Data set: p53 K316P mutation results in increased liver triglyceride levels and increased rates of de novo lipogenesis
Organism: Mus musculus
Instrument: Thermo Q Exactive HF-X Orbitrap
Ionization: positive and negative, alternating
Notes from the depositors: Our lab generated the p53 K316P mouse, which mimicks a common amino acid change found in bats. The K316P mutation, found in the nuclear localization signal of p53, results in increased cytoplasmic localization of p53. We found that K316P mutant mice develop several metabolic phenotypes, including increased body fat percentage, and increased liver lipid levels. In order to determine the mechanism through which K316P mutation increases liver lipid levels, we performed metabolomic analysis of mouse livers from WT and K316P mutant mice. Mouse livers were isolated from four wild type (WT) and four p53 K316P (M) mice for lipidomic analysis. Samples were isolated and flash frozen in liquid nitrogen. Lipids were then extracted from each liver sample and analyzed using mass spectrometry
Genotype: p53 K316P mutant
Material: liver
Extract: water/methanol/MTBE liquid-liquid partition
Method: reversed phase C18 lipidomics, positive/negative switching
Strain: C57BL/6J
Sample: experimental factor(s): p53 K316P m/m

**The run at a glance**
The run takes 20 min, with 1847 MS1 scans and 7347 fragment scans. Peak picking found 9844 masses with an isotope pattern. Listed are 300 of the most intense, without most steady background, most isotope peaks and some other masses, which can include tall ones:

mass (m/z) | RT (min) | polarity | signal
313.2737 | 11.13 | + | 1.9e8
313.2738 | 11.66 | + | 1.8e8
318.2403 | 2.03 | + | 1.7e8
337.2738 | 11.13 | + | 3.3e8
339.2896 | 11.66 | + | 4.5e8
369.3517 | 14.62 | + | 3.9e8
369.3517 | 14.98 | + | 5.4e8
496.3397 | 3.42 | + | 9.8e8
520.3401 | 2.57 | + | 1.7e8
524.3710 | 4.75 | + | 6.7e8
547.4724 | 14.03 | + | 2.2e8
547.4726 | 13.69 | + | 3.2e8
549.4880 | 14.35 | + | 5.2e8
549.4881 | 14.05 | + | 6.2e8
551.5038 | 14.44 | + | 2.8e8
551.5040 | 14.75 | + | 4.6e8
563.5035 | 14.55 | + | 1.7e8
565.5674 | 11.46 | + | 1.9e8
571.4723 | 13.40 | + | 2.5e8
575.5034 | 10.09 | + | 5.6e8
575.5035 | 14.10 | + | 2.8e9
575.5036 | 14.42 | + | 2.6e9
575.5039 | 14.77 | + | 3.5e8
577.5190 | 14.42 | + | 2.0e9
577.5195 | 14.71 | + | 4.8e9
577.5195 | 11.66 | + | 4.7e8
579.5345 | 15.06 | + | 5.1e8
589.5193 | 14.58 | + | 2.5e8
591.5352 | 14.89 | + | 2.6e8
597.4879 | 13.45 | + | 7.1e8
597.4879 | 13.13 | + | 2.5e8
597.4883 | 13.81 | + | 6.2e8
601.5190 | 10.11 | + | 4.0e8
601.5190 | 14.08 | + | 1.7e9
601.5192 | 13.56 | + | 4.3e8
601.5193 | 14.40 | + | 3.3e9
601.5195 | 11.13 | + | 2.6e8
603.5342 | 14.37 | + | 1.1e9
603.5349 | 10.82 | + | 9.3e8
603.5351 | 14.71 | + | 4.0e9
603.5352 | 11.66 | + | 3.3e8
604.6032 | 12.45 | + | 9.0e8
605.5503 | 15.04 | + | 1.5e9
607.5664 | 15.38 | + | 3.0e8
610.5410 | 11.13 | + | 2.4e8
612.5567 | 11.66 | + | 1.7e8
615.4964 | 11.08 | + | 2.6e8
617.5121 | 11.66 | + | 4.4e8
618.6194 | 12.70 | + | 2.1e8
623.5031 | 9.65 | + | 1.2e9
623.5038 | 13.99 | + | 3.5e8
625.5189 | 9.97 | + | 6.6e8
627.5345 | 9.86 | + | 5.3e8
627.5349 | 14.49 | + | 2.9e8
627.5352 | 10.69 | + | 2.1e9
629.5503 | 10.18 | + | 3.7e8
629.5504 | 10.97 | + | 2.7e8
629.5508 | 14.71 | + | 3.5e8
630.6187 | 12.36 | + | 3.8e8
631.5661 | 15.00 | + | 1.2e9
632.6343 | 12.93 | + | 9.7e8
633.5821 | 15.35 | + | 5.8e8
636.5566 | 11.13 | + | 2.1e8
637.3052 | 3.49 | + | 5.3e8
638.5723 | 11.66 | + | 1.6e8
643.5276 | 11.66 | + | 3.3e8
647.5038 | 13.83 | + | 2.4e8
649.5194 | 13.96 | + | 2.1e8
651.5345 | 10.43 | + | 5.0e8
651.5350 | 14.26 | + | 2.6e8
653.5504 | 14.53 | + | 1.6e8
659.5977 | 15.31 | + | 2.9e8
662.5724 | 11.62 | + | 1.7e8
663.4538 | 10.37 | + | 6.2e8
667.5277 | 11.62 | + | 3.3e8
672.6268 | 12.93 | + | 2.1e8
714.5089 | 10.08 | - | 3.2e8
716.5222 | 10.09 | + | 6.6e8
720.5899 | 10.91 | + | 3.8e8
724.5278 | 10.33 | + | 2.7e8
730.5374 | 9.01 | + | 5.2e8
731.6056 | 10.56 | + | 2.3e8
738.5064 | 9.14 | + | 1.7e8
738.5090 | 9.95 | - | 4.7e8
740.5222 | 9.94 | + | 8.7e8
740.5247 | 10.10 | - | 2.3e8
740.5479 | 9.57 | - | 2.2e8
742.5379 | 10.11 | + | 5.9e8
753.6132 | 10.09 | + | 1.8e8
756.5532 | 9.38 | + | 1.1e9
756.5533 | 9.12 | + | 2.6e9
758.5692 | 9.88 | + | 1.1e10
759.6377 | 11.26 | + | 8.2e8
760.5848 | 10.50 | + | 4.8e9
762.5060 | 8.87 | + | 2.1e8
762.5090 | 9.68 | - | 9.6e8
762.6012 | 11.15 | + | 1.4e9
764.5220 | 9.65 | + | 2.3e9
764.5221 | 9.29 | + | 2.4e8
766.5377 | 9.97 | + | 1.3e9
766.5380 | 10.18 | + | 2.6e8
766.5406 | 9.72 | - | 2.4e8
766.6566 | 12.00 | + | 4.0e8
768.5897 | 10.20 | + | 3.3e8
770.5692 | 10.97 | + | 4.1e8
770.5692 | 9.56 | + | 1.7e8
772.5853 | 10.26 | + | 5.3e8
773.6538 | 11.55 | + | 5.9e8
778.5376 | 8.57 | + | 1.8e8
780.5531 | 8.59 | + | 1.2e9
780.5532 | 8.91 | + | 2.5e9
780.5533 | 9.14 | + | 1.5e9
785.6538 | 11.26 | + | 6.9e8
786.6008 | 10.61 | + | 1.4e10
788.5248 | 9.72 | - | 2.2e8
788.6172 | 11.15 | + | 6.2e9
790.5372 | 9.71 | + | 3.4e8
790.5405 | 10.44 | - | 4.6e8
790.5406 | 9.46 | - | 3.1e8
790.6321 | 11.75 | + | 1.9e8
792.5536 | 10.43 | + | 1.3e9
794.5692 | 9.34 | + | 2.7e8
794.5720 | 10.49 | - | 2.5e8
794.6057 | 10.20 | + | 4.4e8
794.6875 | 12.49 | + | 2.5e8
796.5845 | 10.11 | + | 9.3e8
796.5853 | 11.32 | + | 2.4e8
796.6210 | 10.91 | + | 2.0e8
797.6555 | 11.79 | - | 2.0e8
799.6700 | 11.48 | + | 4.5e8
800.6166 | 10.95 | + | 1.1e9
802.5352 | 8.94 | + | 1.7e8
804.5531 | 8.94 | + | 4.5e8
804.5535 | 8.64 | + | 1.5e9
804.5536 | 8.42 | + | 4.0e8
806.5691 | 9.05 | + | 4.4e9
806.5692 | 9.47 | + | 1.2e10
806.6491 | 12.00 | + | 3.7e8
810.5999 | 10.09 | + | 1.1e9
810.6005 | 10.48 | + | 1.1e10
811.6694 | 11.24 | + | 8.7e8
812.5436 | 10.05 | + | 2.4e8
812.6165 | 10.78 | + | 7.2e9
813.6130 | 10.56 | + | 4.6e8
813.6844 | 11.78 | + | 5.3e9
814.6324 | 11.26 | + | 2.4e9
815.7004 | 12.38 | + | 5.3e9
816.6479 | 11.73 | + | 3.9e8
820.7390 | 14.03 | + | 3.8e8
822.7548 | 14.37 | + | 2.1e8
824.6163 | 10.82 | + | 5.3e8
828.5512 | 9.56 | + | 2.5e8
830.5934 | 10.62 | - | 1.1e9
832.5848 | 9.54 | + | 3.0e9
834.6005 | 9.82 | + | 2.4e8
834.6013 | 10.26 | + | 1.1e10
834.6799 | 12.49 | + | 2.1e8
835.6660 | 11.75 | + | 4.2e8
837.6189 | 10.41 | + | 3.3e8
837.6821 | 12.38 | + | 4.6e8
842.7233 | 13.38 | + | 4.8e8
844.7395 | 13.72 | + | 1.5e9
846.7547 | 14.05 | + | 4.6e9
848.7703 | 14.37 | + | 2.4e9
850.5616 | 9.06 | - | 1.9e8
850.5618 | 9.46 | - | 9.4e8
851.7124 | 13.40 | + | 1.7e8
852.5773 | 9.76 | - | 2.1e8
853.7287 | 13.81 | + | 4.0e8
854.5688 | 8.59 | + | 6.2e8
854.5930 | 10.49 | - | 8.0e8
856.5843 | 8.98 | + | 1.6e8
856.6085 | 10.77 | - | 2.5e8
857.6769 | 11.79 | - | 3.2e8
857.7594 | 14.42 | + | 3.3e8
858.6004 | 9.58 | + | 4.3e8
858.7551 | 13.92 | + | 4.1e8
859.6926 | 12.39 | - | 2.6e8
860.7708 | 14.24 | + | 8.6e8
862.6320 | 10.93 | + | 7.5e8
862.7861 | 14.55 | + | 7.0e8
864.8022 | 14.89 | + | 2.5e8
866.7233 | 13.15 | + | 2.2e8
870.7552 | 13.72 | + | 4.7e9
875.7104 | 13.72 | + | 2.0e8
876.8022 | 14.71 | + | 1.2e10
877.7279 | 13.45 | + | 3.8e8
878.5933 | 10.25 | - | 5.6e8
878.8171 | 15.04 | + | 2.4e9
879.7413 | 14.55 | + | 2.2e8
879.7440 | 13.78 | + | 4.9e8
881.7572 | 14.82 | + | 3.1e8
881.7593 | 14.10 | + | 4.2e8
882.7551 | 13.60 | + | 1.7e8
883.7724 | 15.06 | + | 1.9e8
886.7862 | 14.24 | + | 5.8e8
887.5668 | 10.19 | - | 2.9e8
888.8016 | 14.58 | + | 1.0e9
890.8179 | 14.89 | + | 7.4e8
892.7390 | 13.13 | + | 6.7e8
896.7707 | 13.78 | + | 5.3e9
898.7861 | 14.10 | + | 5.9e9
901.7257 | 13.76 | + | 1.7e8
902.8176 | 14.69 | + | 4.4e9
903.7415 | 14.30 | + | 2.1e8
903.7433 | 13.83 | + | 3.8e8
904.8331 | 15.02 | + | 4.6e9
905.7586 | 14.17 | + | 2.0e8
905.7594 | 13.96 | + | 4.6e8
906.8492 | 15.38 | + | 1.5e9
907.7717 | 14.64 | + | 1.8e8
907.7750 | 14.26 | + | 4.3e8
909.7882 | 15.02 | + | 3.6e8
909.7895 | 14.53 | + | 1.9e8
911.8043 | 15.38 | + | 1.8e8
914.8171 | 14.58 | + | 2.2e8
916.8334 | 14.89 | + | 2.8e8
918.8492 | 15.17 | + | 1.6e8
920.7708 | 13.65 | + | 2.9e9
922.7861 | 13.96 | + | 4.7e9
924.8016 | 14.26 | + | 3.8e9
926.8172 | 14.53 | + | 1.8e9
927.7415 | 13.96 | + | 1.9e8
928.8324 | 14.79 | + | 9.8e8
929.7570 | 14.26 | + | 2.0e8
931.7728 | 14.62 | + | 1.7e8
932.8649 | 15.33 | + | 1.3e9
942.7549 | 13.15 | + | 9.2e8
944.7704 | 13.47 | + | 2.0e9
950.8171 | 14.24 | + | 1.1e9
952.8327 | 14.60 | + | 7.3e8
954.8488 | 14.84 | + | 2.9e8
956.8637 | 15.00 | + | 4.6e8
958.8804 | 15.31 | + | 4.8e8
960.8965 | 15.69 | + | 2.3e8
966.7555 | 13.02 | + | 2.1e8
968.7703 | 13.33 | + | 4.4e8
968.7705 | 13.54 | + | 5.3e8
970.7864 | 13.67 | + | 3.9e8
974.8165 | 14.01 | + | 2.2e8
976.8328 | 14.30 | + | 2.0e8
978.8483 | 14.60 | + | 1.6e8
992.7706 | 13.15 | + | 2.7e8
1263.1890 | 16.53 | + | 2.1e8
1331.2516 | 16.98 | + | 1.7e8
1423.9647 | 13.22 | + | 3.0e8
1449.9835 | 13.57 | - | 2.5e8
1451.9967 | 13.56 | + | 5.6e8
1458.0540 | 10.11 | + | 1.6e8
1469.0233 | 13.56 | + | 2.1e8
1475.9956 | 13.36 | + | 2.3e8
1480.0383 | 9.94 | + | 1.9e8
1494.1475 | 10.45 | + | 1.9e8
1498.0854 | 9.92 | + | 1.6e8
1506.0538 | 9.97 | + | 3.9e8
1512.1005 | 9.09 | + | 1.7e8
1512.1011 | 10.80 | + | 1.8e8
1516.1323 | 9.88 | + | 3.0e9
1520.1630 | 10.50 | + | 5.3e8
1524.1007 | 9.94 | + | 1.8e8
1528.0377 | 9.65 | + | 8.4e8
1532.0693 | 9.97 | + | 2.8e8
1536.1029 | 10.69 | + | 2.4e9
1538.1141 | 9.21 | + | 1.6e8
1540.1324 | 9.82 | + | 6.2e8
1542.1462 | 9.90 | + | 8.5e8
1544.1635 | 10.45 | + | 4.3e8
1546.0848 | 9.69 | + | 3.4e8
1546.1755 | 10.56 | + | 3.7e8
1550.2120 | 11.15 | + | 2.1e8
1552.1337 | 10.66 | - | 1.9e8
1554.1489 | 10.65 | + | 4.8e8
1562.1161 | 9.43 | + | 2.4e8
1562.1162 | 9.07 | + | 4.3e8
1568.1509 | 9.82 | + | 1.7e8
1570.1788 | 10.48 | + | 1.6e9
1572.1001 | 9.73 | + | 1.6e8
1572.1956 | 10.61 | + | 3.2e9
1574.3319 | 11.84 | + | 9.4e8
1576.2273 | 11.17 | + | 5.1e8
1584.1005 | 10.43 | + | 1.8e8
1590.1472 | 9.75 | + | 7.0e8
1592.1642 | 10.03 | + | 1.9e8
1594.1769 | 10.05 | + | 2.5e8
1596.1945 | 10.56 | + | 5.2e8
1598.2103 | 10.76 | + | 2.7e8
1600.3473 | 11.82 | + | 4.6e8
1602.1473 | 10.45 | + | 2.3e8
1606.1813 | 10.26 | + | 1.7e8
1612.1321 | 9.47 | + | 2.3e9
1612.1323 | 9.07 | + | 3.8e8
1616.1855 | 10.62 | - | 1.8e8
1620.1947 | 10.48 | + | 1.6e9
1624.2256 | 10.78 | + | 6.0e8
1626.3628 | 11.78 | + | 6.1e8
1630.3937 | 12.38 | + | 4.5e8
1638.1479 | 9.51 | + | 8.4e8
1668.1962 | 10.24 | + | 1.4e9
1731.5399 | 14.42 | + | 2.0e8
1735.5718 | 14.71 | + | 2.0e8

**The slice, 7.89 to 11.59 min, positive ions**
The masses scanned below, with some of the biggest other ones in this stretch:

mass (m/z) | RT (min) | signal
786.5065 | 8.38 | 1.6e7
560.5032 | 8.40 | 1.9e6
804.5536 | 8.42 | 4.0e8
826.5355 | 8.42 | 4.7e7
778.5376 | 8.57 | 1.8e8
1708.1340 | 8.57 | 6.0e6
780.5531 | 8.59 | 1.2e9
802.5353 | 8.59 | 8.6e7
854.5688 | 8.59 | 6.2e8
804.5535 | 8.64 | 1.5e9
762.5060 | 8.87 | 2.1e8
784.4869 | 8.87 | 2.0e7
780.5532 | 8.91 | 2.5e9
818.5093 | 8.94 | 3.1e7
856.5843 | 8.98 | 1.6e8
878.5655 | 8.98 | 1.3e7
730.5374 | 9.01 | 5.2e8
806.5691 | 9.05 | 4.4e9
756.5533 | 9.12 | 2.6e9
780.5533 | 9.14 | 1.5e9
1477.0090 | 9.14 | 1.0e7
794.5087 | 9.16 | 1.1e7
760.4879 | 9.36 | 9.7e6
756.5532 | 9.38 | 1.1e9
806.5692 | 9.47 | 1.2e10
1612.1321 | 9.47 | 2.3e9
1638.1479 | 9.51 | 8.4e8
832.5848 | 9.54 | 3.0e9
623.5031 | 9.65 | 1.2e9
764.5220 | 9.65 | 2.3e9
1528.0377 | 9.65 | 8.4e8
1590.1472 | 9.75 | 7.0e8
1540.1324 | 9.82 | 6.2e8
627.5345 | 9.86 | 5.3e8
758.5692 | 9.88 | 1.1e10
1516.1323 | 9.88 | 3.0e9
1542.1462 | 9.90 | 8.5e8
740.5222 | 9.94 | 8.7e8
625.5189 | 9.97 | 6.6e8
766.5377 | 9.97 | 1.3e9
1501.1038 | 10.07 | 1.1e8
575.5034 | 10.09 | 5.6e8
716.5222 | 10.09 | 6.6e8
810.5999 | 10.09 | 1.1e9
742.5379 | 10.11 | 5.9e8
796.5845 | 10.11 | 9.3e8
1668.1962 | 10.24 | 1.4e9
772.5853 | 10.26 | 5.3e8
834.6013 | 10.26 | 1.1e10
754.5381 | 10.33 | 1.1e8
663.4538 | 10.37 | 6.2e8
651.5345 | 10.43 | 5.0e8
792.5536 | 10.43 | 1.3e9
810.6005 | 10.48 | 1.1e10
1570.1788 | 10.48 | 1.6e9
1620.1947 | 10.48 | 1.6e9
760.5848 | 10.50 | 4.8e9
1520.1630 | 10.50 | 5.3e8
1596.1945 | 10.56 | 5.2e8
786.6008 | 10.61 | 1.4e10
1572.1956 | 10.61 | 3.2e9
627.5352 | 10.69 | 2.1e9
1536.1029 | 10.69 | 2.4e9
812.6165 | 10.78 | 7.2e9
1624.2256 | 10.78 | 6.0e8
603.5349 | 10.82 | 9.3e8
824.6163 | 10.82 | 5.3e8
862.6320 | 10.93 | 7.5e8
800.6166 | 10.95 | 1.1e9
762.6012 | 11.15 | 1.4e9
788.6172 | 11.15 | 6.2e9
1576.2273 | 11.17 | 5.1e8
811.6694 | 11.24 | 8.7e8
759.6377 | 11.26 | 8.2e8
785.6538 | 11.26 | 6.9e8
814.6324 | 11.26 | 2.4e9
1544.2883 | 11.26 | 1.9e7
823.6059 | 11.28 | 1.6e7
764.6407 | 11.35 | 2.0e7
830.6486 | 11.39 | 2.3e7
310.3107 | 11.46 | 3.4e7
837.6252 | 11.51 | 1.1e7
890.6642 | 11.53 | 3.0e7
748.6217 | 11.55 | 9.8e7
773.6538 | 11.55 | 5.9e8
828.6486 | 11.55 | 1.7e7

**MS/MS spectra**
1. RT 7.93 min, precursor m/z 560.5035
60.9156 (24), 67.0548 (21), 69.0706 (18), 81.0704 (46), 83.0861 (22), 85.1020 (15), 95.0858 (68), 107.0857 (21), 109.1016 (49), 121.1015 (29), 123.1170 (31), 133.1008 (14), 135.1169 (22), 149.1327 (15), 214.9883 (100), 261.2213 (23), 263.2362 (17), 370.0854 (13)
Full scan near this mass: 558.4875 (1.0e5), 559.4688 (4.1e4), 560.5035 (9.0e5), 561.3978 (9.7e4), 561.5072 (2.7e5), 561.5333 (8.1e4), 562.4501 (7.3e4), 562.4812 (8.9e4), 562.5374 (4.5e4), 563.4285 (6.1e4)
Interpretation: Composition C36H66NO3+; not identified further. A better scan would help confirm this.
Candidates for C36H62O3 [M+NH4]+, with the chance of each: CCC=CCC=CCC=CCCCCCCCC(=O)OC(=O)CCCCCCCC=CCCCCCCCC (16%); other (84%)
Peaks: 261.2213 C18H29O+; 149.1327 C11H17+; 135.1169 C10H15+; 133.1008 C10H13+; 123.1170 C9H15+; 121.1015 C9H13+; 109.1016 C8H13+; 107.0857 C8H11+; 95.0858 C7H11+; 85.1020 C6H13+; 83.0861 C6H11+; 81.0704 C6H9+; 69.0706 C5H9+; 67.0548 C5H7+

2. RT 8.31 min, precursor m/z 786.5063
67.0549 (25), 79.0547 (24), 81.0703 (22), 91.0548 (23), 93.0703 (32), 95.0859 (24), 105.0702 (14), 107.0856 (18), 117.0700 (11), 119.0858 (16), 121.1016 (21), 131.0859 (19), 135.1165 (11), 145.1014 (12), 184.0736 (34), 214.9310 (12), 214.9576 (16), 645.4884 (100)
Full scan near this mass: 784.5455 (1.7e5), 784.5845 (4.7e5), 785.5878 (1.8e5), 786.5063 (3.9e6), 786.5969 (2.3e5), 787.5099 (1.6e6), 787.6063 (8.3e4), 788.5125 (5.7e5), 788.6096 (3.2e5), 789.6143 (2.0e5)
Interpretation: Composition C45H73NO8P+; not identified further.
Peaks: 184.0736 C5H15NO4P+; 145.1014 C11H13+; 135.1165 C10H15+; 131.0859 C10H11+; 121.1016 C9H13+; 119.0858 C9H11+; 117.0700 C9H9+; 107.0856 C8H11+; 105.0702 C8H9+; 95.0859 C7H11+; 93.0703 C7H9+; 91.0548 C7H7+; 81.0703 C6H9+; 79.0547 C6H7+; 67.0549 C5H7+

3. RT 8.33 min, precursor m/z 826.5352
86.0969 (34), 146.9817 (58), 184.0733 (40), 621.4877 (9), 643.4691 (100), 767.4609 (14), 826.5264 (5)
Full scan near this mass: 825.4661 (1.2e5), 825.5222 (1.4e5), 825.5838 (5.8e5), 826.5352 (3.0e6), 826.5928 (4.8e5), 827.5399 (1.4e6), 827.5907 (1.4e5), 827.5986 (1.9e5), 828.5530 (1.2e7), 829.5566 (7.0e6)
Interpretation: Likely formula C46H78NO8P ([M+Na]+, ion C46H78NNaO8P+).
Peaks: 643.4691 C34H69NaO7P+ loss of C12H9NO; 146.9817 C2H5NaO4P+; 86.0969 C5H12N+

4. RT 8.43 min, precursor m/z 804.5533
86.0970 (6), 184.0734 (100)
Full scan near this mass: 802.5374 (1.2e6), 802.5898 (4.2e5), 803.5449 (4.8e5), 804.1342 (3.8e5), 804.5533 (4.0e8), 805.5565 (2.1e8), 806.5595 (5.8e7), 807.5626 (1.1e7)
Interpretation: Elutes with scan 3, and together they fit one molecule, C46H78NO8P, as [M+Na]+ there and [M+H]+ here. Fragments are those of a phosphatidylcholine. Mass fits PC 38:7, C46H78NO8P, as [M+H]+.
Peaks: 184.0734 C5H15NO4P+; 86.0970 C5H12N+

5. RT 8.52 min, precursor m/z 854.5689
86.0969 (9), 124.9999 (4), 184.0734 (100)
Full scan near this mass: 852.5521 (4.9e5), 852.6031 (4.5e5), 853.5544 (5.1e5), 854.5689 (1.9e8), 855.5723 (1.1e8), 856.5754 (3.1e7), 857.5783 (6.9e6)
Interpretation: [M+H]+ of PC 42:10, C50H80NO8P.
Peaks: 184.0734 C5H15NO4P+; 124.9999 C2H6O4P+; 86.0969 C5H12N+

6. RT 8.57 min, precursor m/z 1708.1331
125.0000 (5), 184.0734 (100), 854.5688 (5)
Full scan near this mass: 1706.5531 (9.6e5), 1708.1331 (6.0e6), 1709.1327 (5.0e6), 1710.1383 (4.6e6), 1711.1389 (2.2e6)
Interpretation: Elutes with scan 5, and together they fit one molecule, C50H80NO8P, as [M+H]+ there and [2M+H]+ here. Likely the lipid PC 42:10 (C50H80NO8P, [2M+H]+). Another ion of the same compound would help confirm this.
Peaks: 184.0734 C5H15NO4P+; 125.0000 C2H6O4P+

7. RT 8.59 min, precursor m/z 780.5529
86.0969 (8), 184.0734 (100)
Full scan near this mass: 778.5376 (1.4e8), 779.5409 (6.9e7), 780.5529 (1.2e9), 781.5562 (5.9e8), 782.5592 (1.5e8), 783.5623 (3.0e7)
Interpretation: phosphatidylcholine; PC 36:5; C44H78NO8P; [M+H]+. Only the total of carbons and double bonds is known.
Peaks: 184.0734 C5H15NO4P+; 86.0969 C5H12N+

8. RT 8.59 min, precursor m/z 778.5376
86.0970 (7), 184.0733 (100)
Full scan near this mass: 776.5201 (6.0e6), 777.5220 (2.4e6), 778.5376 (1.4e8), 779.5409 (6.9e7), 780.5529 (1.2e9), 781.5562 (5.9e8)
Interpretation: Lipid: PC 36:6 (C44H76NO8P, [M+H]+).
Peaks: 184.0733 C5H15NO4P+; 86.0970 C5H12N+

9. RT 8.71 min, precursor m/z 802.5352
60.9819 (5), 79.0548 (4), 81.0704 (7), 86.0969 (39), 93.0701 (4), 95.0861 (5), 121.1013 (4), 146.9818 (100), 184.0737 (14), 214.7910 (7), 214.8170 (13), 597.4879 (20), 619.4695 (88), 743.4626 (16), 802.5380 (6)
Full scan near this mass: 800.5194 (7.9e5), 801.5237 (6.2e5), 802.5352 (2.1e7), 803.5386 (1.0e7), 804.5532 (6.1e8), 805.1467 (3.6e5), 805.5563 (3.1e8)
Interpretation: Comes out with scan 7, and together they fit one molecule, C44H78NO8P, as [M+H]+ there and [M+Na]+ here. [M+Na]+ of PC 36:5, C44H78NO8P.
Peaks: 802.5380 C44H78NNaO8P+ precursor; 743.4626 C41H69NaO8P+ loss of C3H9N; 146.9818 C2H5NaO4P+; 121.1013 C9H13+; 95.0861 C7H11+; 93.0701 C7H9+; 86.0969 C5H12N+; 81.0704 C6H9+; 79.0548 C6H7+

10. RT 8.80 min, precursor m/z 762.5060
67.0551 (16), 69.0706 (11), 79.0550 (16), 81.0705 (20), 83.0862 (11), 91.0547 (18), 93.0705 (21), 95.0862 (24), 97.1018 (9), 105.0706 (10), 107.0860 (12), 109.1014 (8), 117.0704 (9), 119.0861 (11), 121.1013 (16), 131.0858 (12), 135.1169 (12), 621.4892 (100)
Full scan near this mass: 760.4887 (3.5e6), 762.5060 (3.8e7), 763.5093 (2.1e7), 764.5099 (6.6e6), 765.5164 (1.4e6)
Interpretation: Fragments are those of a phosphatidylethanolamine. Mass fits PE 38:7, C43H72NO8P, as [M+H]+. Only the total of carbons and double bonds is known.
Peaks: 621.4892 C41H65O4+ loss of C2H8NO4P; 135.1169 C10H15+; 131.0858 C10H11+; 121.1013 C9H13+; 119.0861 C9H11+; 117.0704 C9H9+; 109.1014 C8H13+; 107.0860 C8H11+; 105.0706 C8H9+; 97.1018 C7H13+; 95.0862 C7H11+; 93.0705 C7H9+; 91.0547 C7H7+; 83.0862 C6H11+; 81.0705 C6H9+; 79.0550 C6H7+; 69.0706 C5H9+; 67.0551 C5H7+

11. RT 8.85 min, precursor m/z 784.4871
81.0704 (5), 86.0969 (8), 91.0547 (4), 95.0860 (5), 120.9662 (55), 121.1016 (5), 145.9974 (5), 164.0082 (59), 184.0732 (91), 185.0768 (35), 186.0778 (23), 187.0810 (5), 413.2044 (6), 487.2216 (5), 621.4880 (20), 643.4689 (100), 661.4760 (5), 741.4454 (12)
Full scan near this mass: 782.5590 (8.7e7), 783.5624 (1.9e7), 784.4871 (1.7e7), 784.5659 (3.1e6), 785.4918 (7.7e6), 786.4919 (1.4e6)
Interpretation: Comes out with scan 10, and the two masses fit one molecule, C43H72NO8P, as [M+H]+ there and [M+Na]+ here. The ion is then C43H72NNaO8P+.

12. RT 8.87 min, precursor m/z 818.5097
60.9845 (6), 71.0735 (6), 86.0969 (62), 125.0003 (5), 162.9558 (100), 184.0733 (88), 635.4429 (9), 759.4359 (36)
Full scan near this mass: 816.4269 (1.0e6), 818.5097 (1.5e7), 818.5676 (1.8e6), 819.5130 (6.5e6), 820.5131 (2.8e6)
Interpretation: [M+K]+ of PC 36:5, C44H78NO8P. Another ion of the same compound would help confirm this.
Peaks: 759.4359 C41H69KO8P+ loss of C3H9N; 635.4429 C32H69KO7P+ loss of C12H9NO; 162.9558 C2H5KO4P+; 86.0969 C5H12N+

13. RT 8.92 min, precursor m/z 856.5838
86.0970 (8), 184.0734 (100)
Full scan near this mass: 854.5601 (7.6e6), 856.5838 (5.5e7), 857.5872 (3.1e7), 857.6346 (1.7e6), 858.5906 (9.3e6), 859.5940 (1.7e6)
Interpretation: [M+H]+ of PC 42:9, C50H82NO8P.
Peaks: 184.0734 C5H15NO4P+; 86.0970 C5H12N+

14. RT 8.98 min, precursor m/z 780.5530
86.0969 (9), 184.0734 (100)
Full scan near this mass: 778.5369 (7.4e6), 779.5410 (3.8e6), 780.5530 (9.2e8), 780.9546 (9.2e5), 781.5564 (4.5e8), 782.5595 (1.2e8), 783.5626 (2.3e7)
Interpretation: Elutes with scan 12, and the two masses fit one molecule, C44H78NO8P, as [M+K]+ there and [M+H]+ here. phosphatidylcholine; PC 36:5; C44H78NO8P; [M+H]+.
Peaks: 184.0734 C5H15NO4P+; 86.0969 C5H12N+

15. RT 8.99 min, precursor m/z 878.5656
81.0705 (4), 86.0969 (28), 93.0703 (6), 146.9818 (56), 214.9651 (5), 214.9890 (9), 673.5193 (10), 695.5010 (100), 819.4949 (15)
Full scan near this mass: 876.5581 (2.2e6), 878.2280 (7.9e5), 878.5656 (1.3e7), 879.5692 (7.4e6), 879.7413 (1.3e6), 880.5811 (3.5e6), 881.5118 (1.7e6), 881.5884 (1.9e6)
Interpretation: Appears at about the same time as scan 13, and the two masses fit one molecule, C50H82NO8P, as [M+H]+ there and [M+Na]+ here. That would make the ion C50H82NNaO8P+.
Peaks: 819.4949 C47H73NaO8P+ loss of C3H9N; 146.9818 C2H5NaO4P+; 93.0703 C7H9+; 86.0969 C5H12N+; 81.0705 C6H9+

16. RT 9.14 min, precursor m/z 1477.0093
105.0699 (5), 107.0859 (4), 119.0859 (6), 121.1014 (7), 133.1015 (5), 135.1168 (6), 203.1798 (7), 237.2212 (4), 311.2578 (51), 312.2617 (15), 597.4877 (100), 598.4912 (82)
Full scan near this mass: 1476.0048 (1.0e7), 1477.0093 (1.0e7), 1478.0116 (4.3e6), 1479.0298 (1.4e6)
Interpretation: Small ions: 135.1168 C10H15+, 121.1014 C9H13+, 119.0859 C9H11+.

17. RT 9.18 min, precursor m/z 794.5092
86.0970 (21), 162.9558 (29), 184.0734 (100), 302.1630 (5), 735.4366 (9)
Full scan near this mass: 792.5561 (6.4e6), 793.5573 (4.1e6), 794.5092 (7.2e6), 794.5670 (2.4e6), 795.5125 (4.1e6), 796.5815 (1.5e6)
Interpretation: [M+K]+ of C42H78NO8P; a weak lead is PE-NMe(16:0/20:3(8Z,11Z,14Z)), CCCCCC=CCC=CCC=CCCCCCCC(=O)OC(COC(=O)CCCCCCCCCCCCCCC)COP(=O)(O)OCCNC or something close to it. Likely class: Glycerophospholipids. Another ion of the same compound would help confirm this.
Peaks: 735.4366 C39H69KO8P+ loss of C3H9N; 162.9558 C2H5KO4P+; 86.0970 C5H12N+

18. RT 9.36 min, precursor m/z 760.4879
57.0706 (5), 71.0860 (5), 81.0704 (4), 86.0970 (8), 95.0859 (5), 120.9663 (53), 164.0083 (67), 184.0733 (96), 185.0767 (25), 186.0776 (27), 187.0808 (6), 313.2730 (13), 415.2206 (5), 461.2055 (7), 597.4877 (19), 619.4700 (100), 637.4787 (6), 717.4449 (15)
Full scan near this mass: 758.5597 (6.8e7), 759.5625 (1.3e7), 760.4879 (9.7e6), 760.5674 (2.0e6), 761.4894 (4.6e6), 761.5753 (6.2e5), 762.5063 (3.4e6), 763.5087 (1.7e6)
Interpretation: Composition C41H72NNaO8P+; not identified further.

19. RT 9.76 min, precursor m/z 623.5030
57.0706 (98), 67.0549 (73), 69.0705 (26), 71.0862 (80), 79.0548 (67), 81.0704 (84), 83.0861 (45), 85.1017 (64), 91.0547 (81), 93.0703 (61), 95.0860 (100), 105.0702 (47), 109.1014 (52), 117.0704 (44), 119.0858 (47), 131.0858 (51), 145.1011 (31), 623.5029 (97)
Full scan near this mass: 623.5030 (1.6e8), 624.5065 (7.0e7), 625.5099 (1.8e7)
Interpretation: Ion formula probably C41H67O4+.
Peaks: 623.5029 C41H67O4+ precursor; 145.1011 C11H13+; 131.0858 C10H11+; 119.0858 C9H11+; 117.0704 C9H9+; 109.1014 C8H13+; 105.0702 C8H9+; 95.0860 C7H11+; 93.0703 C7H9+; 91.0547 C7H7+; 85.1017 C6H13+; 83.0861 C6H11+; 81.0704 C6H9+; 79.0548 C6H7+; 71.0862 C5H11+; 69.0705 C5H9+; 67.0549 C5H7+; 57.0706 C4H9+

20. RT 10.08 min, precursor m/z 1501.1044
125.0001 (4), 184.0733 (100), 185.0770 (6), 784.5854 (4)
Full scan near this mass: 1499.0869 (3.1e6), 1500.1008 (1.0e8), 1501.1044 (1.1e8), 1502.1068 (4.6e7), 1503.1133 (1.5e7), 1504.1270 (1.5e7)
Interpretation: [2M+NH4]+ of PE 36:3, C41H76NO8P. Another ion of the same compound would help confirm this.
Peaks: 125.0001 C2H6O4P+

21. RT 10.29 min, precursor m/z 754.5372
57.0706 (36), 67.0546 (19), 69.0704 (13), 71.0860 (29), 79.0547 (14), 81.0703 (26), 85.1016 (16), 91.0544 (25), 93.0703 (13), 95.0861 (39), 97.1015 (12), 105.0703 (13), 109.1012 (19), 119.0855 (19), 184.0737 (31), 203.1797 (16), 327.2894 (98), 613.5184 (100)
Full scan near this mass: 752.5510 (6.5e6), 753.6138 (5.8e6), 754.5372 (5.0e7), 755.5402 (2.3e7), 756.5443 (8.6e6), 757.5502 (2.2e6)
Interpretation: Composition C42H77NO8P+; not identified further.
Peaks: 327.2894 C20H39O3+; 203.1797 C15H23+; 184.0737 C5H15NO4P+; 119.0855 C9H11+; 109.1012 C8H13+; 105.0703 C8H9+; 97.1015 C7H13+; 95.0861 C7H11+; 93.0703 C7H9+; 91.0544 C7H7+; 85.1016 C6H13+; 81.0703 C6H9+; 79.0547 C6H7+; 71.0860 C5H11+; 69.0704 C5H9+; 67.0546 C5H7+; 57.0706 C4H9+

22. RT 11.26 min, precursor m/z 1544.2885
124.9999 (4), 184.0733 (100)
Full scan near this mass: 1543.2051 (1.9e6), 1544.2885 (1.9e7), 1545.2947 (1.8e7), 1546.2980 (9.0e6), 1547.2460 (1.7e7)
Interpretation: A weak lead: SM 38:0;O2, C43H89N2O6P, [2M+Na]+. Another ion of the same compound would help confirm this.

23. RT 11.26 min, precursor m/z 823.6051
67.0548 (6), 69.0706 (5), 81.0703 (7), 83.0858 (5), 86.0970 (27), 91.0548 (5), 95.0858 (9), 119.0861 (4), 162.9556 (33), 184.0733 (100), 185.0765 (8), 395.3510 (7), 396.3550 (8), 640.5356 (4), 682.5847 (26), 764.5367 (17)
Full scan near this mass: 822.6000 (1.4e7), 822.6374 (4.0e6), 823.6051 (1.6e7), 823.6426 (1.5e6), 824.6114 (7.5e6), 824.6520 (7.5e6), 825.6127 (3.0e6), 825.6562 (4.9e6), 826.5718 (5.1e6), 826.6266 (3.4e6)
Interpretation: Small ions: 95.0858 C7H11+, 91.0548 C7H7+, 86.0970 C5H12N+, 83.0858 C6H11+, 81.0703 C6H9+, 67.0548 C5H7+.

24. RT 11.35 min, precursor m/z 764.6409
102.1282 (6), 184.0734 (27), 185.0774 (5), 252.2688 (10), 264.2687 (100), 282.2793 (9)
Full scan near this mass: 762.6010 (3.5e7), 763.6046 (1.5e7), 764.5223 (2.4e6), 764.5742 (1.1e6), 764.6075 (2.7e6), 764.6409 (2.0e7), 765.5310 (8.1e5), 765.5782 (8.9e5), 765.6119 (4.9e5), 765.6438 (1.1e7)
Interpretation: Likely the lipid HexCer 40:2;O2 (C46H87NO8, [M+H-H2O]+).
Peaks: 282.2793 C18H36NO+; 264.2687 C18H34N+; 252.2688 C17H34N+; 102.1282 C6H16N+

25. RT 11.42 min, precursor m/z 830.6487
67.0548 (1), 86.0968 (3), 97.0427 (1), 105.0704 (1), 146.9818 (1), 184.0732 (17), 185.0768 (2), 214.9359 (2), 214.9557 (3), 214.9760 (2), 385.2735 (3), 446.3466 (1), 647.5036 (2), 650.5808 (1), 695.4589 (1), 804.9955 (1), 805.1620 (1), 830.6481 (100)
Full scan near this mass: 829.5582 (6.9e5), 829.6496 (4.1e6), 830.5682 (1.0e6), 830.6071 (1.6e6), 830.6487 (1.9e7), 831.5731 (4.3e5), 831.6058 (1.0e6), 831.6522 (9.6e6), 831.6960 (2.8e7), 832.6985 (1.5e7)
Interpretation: Small ions: 105.0704 C8H9+, 86.0968 C5H12N+, 67.0548 C5H7+.

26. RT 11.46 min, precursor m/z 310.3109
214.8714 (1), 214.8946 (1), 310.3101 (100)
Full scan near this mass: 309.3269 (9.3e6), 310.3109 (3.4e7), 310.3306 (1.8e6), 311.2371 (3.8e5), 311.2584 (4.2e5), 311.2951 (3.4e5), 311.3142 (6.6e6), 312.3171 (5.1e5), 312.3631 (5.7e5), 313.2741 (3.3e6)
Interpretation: Composition C20H40NO+; not identified further. Possibly formed in the source.

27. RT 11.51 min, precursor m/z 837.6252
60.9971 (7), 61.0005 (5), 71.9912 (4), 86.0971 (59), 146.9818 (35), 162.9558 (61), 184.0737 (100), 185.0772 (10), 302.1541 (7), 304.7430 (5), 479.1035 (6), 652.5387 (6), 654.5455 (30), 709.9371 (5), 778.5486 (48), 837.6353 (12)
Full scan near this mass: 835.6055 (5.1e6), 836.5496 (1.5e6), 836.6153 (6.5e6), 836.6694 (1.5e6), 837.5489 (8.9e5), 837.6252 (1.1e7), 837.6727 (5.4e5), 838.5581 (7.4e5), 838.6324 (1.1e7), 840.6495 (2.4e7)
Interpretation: Ion formula probably C46H91KN2O6P+. Another ion of the same compound would help confirm this.
Peaks: 837.6353 C46H91KN2O6P+ precursor; 162.9558 C2H5KO4P+; 86.0971 C5H12N+

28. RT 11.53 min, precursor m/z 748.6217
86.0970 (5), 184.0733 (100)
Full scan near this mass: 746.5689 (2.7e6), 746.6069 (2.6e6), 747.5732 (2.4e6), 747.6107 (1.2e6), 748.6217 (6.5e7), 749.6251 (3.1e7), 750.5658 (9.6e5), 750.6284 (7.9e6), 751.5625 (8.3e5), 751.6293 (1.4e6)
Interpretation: Level 3: PC O-34:0 | C42H86NO7P | [M+H]+.
Peaks: 184.0733 C5H15NO4P+; 86.0970 C5H12N+

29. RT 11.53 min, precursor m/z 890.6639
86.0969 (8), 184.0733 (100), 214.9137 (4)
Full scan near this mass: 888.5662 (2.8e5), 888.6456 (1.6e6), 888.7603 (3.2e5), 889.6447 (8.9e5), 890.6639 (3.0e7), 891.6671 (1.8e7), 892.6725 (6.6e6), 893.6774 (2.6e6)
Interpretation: [M+H]+ of PC 44:6, C52H92NO8P.
Peaks: 184.0733 C5H15NO4P+; 86.0969 C5H12N+

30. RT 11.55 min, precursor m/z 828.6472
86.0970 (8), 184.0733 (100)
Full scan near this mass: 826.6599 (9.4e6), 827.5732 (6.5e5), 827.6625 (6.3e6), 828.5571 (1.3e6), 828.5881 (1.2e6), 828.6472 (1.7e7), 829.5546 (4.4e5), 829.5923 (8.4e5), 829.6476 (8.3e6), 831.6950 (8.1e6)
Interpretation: Composition C47H91NO8P+; not identified further.
Peaks: 184.0733 C5H15NO4P+; 86.0970 C5H12N+

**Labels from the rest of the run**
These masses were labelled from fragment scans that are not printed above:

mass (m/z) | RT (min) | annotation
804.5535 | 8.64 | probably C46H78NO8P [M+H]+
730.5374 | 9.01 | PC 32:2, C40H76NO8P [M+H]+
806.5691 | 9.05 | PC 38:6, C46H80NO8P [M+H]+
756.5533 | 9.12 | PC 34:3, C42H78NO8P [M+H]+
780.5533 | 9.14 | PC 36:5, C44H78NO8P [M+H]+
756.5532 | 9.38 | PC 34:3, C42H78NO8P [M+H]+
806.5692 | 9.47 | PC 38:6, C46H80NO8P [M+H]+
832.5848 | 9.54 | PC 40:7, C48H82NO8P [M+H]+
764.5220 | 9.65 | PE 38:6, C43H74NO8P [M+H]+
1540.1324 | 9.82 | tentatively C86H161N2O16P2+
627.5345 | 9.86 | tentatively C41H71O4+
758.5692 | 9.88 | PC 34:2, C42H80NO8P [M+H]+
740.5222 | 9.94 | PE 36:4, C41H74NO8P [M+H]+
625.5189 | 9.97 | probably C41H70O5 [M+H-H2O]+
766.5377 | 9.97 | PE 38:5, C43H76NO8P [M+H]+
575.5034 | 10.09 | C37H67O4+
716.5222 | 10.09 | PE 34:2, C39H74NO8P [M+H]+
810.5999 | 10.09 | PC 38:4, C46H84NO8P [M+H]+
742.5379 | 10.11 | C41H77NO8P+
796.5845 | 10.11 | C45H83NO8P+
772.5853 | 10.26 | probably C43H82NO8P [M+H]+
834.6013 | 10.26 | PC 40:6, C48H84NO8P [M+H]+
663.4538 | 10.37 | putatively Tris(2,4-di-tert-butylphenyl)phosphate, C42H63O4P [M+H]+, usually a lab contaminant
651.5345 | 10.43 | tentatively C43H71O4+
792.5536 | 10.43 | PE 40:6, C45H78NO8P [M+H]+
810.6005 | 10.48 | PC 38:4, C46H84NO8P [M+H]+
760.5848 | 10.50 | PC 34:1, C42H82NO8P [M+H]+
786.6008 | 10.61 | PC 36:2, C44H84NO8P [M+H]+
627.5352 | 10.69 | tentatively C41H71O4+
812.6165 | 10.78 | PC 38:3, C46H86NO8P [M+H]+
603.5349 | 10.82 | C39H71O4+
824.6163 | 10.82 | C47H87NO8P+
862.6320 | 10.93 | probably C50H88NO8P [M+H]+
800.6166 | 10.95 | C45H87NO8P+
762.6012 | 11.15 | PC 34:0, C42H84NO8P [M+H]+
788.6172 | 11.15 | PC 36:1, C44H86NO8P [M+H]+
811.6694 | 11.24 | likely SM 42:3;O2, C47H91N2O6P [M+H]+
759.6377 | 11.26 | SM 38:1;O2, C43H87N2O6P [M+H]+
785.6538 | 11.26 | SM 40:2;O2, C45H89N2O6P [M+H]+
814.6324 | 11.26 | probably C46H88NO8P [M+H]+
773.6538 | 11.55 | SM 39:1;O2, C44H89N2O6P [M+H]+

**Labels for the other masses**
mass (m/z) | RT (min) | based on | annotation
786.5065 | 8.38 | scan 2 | C45H73NO8P+
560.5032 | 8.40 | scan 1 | probably C36H66NO3+
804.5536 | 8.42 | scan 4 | PC 38:7, C46H78NO8P [M+H]+
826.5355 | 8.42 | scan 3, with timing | probably [M+Na]+ of the molecule that gives 804.5536 (PC 38:7)
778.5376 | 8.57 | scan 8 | PC 36:6, C44H76NO8P [M+H]+
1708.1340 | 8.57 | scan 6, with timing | probably [2M+H]+ of the molecule that gives 854.5688 (PC 42:10)
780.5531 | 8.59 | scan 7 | PC 36:5, C44H78NO8P [M+H]+
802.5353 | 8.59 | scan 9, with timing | probably [M+Na]+ of the molecule that gives 780.5531 (PC 36:5)
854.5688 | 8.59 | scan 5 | PC 42:10, C50H80NO8P [M+H]+
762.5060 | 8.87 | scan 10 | PE 38:7, C43H72NO8P [M+H]+
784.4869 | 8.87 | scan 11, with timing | probably [M+Na]+ of the molecule that gives 762.5060 (PE 38:7)
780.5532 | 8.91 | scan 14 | PC 36:5, C44H78NO8P [M+H]+
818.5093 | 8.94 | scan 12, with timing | probably [M+K]+ of the molecule that gives 780.5532 (PC 36:5)
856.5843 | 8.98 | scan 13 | PC 42:9, C50H82NO8P [M+H]+
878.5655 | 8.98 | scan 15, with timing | probably [M+Na]+ of the molecule that gives 856.5843 (PC 42:9)
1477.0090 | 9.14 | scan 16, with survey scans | probably an isotope peak of 1476.0070
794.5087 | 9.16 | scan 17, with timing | probably [M+K]+ of the molecule that gives 756.5533 (PC 34:3)
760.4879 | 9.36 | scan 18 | probably C41H72NNaO8P+
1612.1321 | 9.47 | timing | probably [2M+H]+ of the molecule that gives 806.5692 (PC 38:6)
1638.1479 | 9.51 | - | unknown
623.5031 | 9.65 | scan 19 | tentatively C41H67O4+
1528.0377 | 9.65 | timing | probably [2M+H]+ of the molecule that gives 764.5220 (PE 38:6)
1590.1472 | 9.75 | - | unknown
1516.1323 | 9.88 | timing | probably [2M+H]+ of the molecule that gives 758.5692 (PC 34:2)
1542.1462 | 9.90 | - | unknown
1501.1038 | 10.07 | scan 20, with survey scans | probably an isotope peak of 1500.1006, and not the ion that its scan alone suggests
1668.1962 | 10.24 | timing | probably [2M+H]+ of the molecule that gives 834.6013 (PC 40:6)
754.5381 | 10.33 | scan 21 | C42H77NO8P+
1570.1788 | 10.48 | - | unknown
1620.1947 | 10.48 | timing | probably [2M+H]+ of the molecule that gives 810.6005 (PC 38:4)
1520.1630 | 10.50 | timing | probably [2M+H]+ of the molecule that gives 760.5848 (PC 34:1)
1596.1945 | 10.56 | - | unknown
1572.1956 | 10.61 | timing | probably [2M+H]+ of the molecule that gives 786.6008 (PC 36:2)
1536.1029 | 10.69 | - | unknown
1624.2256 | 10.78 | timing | probably [2M+H]+ of the molecule that gives 812.6165 (PC 38:3)
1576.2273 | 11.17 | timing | probably [2M+H]+ of the molecule that gives 788.6172 (PC 36:1)
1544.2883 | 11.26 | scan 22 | tentatively SM 38:0;O2, C43H89N2O6P [2M+Na]+
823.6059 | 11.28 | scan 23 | unknown
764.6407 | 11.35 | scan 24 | likely HexCer 40:2;O2, C46H87NO8 [M+H-H2O]+
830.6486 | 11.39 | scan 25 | unknown
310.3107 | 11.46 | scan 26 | probably C20H40NO+
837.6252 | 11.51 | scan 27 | tentatively C46H91KN2O6P+
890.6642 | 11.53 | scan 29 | PC 44:6, C52H92NO8P [M+H]+
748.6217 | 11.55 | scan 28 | PC O-34:0, C42H86NO7P [M+H]+
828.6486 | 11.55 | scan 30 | C47H91NO8P+

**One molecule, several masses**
- At 8.42 min, 2 masses probably come from one molecule, PC 38:7 (C46H78NO8P): 804.5536 [M+H]+ and 826.5355 [M+Na]+.
- At 8.59 min, 2 masses probably come from one molecule, PC 36:5 (C44H78NO8P): 780.5531 [M+H]+ and 802.5353 [M+Na]+.
- At 8.59 min, 2 masses probably come from one molecule, PC 42:10 (C50H80NO8P): 854.5688 [M+H]+ and 1708.1340 [2M+H]+.
- At 8.87 min, 2 masses probably come from one molecule, PE 38:7 (C43H72NO8P): 762.5060 [M+H]+ and 784.4869 [M+Na]+.
- At 8.91 min, 2 masses probably come from one molecule, PC 36:5 (C44H78NO8P): 780.5532 [M+H]+ and 818.5093 [M+K]+.
- At 8.98 min, 2 masses probably come from one molecule, PC 42:9 (C50H82NO8P): 856.5843 [M+H]+ and 878.5655 [M+Na]+.
- At 9.12 min, 2 masses probably come from one molecule, PC 34:3 (C42H78NO8P): 756.5533 [M+H]+ and 794.5087 [M+K]+.
- At 9.47 min, 2 masses probably come from one molecule, PC 38:6 (C46H80NO8P): 806.5692 [M+H]+ and 1612.1321 [2M+H]+.
- At 9.65 min, 2 masses probably come from one molecule, PE 38:6 (C43H74NO8P): 764.5220 [M+H]+ and 1528.0377 [2M+H]+.
- At 9.88 min, 2 masses probably come from one molecule, PC 34:2 (C42H80NO8P): 758.5692 [M+H]+ and 1516.1323 [2M+H]+.
- At 10.26 min, 2 masses probably come from one molecule, PC 40:6 (C48H84NO8P): 834.6013 [M+H]+ and 1668.1962 [2M+H]+.
- At 10.48 min, 2 masses probably come from one molecule, PC 38:4 (C46H84NO8P): 810.6005 [M+H]+ and 1620.1947 [2M+H]+.
- At 10.50 min, 2 masses probably come from one molecule, PC 34:1 (C42H82NO8P): 760.5848 [M+H]+ and 1520.1630 [2M+H]+.
- At 10.61 min, 2 masses probably come from one molecule, PC 36:2 (C44H84NO8P): 786.6008 [M+H]+ and 1572.1956 [2M+H]+.
- At 10.78 min, 2 masses probably come from one molecule, PC 38:3 (C46H86NO8P): 812.6165 [M+H]+ and 1624.2256 [2M+H]+.
- At 11.15 min, 2 masses probably come from one molecule, PC 36:1 (C44H86NO8P): 788.6172 [M+H]+ and 1576.2273 [2M+H]+.